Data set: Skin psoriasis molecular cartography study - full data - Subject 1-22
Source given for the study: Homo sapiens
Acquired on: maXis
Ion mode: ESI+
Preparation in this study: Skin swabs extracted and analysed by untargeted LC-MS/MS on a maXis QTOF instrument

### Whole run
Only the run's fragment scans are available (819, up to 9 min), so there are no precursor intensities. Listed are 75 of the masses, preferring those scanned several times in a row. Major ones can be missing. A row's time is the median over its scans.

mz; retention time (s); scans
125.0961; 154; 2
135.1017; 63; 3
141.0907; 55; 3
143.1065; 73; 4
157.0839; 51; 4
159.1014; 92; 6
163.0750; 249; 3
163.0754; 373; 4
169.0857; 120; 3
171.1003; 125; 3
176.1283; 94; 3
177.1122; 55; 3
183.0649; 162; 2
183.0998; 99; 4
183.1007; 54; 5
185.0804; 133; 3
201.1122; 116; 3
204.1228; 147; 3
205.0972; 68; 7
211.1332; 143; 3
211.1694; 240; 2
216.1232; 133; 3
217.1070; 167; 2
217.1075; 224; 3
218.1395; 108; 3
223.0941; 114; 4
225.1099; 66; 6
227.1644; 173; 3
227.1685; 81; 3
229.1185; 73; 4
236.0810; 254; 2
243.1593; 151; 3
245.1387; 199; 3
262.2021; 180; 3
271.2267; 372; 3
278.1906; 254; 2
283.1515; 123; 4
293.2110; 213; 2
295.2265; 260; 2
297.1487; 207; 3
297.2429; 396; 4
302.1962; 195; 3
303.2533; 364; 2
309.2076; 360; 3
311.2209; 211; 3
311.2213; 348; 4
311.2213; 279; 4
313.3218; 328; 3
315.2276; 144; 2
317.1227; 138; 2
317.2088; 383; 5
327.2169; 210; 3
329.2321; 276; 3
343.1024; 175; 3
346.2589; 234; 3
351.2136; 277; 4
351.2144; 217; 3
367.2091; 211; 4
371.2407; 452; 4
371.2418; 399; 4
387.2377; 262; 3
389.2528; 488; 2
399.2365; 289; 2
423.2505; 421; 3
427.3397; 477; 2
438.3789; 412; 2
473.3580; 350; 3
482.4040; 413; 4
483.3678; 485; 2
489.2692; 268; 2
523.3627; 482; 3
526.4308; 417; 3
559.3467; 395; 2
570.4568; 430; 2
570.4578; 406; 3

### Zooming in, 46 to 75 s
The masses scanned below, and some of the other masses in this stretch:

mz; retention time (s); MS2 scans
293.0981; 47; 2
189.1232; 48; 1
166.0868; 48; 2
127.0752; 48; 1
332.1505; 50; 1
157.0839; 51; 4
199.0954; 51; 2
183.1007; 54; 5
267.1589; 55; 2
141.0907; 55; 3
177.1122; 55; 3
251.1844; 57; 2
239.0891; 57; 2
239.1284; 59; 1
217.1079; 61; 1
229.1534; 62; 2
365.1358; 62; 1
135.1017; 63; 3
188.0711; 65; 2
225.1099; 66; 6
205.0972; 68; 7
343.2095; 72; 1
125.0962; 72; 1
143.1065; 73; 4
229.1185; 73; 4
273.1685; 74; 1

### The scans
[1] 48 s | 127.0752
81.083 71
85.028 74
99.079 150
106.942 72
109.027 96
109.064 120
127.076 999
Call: Likely formula C7H10O2 ([M+H]+, ion C7H11O2+). Confidence 0.77.
Peak formulas, by exact mass: 85.028 C4H5O2+ (C3H6 lost); 99.079 C6H11O+ (CO lost); 109.064 C7H9O+ (H2O lost); 127.076 precursor

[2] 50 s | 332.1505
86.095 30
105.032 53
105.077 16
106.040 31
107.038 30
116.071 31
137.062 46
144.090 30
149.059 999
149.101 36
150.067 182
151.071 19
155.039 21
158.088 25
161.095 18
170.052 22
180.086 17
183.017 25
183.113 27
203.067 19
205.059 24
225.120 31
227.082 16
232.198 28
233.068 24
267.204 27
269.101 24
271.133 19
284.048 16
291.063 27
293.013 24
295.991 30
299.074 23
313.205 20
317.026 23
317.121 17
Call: [M+NH4]+ of C18H18O5, probably Diethylene glycol dibenzoate, O=C(OCCOCCOC(=O)c1ccccc1)c1ccccc1. This scan alone may not settle the call. Confidence 0.72.
Candidates for C18H18O5 [M+NH4]+, with the chance of each: Diethylene glycol dibenzoate, O=C(OCCOCCOC(=O)c1ccccc1)c1ccccc1: 0.72; something else: 0.28
Peak formulas, by exact mass: 149.059 C9H9O2+ (piece *CCOC(=O)c1ccccc1); 150.067 C9H10O2+•

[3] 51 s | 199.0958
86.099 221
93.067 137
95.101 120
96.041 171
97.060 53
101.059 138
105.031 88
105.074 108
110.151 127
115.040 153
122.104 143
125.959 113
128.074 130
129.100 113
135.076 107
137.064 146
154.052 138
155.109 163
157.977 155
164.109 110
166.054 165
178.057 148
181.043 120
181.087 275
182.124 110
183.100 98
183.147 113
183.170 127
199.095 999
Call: Best ion formula, uncertain: C10H15O4+. Much of the strong signal is not assigned to this ion.

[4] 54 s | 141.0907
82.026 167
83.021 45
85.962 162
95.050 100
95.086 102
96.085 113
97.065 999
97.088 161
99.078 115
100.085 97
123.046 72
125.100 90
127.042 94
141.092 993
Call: Likely formula C8H12O2 ([M+H]+, ion C8H13O2+). Confidence 0.72.
Candidates for C8H12O2 [M+H]+, with the chance of each: 2,3,5,6,7,8-hexahydro-1,4-benzodioxine, C1CCC2=C(C1)OCCO2: 0.12; 1-methyl-8-oxabicyclo[3.2.1]oct-6-en-3-ol, CC12C=CC(CC(O)C1)O2: 0.10; 1,2-bis(ethenoxy)but-2-ene, C=COCC(=CC)OC=C: 0.04; something else: 0.74
Peak formulas, by exact mass: 95.086 C7H11+ (CH2O2 lost); 97.065 C6H9O+ (C2H4O lost); 141.092 precursor

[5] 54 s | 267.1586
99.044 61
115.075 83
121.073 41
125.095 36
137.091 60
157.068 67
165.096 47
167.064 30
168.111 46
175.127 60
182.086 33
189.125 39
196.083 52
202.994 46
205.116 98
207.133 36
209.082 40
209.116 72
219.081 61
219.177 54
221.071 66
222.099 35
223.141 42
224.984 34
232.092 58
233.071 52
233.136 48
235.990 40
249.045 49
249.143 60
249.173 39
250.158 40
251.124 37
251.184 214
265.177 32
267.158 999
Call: Best ion formula, uncertain: C15H23O4+.

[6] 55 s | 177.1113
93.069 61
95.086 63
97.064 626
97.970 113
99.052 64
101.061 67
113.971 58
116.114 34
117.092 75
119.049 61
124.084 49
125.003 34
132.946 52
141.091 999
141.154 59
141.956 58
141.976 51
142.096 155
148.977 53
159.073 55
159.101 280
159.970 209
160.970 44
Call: Likely formula C8H16O4 ([M+H]+, ion C8H17O4+). This scan alone may not settle the call. Confidence 0.81.
Peak formulas, by exact mass: 93.069 C7H9+; 95.086 C7H11+; 97.064 C6H9O+; 141.091 C8H13O2+ (2 H2O lost); 159.101 C8H15O3+ (H2O lost)

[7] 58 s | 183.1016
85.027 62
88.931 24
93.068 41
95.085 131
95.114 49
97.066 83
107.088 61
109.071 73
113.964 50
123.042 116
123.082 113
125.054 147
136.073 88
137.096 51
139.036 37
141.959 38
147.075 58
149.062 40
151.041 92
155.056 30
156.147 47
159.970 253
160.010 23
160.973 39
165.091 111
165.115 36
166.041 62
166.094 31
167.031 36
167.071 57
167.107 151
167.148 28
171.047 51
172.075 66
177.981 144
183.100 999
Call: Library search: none. No confident formula. Mass differences fit H2O to 165.091, CH2O2 to 137.096. By mass alone: 97.066 C6H9O+.

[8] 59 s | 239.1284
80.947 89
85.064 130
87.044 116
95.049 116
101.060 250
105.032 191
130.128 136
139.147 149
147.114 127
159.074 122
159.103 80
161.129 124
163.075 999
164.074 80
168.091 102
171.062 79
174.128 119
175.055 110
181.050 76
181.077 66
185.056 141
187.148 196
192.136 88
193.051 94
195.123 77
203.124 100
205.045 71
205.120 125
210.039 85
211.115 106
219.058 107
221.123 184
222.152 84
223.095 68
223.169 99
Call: Best ion formula, uncertain: C13H19O4+.

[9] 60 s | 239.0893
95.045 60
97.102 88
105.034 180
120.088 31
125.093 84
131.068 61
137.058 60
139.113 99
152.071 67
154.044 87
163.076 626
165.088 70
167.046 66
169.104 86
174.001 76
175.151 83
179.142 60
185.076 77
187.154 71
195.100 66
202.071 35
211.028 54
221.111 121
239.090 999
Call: Best ion formula, uncertain: C10H16NaO5+. This ion alone may not settle the call. Confidence 0.72.
Peak formulas, by exact mass: 97.102 C7H13+ (C3H3NaO5 lost); 105.034 C7H5O+; 125.093 C6H14NaO+ (C4H2O4 lost); 137.058 C6H10NaO2+ (C4H6O3 lost); 163.076 C10H11O2+; 165.088 C8H14NaO2+ (C2H2O3 lost); 195.100 C9H16NaO3+ (CO2 lost); 239.090 precursor

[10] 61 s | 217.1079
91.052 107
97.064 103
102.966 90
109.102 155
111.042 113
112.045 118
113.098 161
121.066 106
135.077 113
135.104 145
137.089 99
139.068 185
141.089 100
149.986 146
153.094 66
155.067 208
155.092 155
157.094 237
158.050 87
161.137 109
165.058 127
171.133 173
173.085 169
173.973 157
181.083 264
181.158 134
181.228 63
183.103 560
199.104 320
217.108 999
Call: Best ion formula, uncertain: C10H17O5+. The call may need more than this one scan.

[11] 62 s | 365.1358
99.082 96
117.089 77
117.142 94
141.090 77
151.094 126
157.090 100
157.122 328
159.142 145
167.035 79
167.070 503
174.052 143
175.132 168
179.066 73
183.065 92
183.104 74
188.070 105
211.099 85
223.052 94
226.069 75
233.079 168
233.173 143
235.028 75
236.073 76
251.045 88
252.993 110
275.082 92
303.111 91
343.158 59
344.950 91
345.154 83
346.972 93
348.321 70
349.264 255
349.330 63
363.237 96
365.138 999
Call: Composition C20H22NaO5+; not identified further. This ion alone may not settle the call.

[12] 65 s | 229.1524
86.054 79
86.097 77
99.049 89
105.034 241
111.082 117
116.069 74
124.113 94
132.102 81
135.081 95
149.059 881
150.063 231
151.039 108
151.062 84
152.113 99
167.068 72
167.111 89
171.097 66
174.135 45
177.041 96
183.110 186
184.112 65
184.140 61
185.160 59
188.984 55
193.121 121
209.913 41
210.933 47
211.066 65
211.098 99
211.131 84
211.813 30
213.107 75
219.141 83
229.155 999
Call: Best ion formula, uncertain: C11H21N2O3+. The call may need more than this one scan.

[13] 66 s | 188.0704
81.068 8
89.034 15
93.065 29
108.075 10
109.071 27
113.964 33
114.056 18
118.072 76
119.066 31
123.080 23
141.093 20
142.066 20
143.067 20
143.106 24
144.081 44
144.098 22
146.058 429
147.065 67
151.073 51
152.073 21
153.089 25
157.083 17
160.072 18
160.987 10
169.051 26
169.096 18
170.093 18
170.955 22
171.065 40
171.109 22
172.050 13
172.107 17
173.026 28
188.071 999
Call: Composition C11H10NO2+; not identified further.

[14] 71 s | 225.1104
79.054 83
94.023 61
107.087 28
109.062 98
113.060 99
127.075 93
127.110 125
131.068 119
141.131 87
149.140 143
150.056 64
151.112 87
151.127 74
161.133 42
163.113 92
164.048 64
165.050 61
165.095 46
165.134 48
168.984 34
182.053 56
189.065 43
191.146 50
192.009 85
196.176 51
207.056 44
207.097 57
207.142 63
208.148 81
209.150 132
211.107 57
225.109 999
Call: The ion at 113.060 would be the monomer if this is a proton-bound dimer. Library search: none. No confident formula. Mass differences fit C6H10O4 to 79.054. By mass alone: 149.140 C5H17N4O+.

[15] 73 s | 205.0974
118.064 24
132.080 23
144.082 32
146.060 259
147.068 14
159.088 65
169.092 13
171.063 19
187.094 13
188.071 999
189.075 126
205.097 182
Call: C11H12N2O2, seen as [M+H]+. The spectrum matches Tryptophan, NC(Cc1c[nH]c2ccccc12)C(=O)O (MSI level 2). The isomer O=C(O)CNCc1c[nH]c2ccccc12 fits about as well. Class: Organoheterocyclic compounds / Indoles and derivatives.
Peak formulas, by exact mass: 118.064 C8H8N+ (C3H5NO2 lost); 132.080 C9H10N+ (C2H3NO2 lost); 146.060 C9H8NO+ (C2H5NO lost); 188.071 C11H10NO2+ (NH3 lost); 205.097 precursor

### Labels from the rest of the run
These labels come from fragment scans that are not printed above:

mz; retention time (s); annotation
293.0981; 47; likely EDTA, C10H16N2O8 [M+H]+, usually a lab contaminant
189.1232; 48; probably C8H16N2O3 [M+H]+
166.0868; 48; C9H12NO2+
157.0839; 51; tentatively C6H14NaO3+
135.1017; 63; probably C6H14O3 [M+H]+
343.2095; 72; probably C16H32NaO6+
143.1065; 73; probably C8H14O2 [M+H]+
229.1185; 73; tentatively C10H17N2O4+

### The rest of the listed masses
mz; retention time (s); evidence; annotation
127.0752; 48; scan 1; probably C7H10O2 [M+H]+
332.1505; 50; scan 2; likely Diethylene glycol dibenzoate, C18H18O5 [M+NH4]+, usually a lab contaminant
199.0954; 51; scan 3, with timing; tentatively C10H15O4+ (the spectrum may be mixed), though it may just be [M+Na]+ of the molecule that gives 177.1122 (C8H16O4)
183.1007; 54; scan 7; no label
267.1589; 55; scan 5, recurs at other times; tentatively C15H23O4+ (perhaps background, or a peak's tail)
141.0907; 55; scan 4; probably C8H12O2 [M+H]+
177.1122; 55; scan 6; probably C8H16O4 [M+H]+
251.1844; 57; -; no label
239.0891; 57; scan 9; tentatively C10H16NaO5+
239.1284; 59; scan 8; tentatively C13H19O4+
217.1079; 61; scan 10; tentatively C10H17O5+
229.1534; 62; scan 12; tentatively C11H21N2O3+
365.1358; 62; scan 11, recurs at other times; probably C20H22NaO5+ (perhaps background, or a peak's tail)
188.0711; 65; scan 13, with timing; probably [M+H-NH3]+ of the molecule that gives 205.0972 (putatively Tryptophan or an isomer)
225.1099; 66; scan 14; no label
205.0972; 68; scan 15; putatively Tryptophan or an isomer, C11H12N2O2 [M+H]+
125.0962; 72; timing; probably [M+H-H2O]+ of the molecule that gives 143.1065 (C8H14O2)
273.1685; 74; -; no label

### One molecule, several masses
- At 68 s, 2 masses probably come from one molecule, putatively Tryptophan or an isomer (C11H12N2O2): 205.0972 [M+H]+ and 188.0711 [M+H-NH3]+.
- At 73 s, 2 masses probably come from one molecule, C8H14O2: 143.1065 [M+H]+ and 125.0962 [M+H-H2O]+.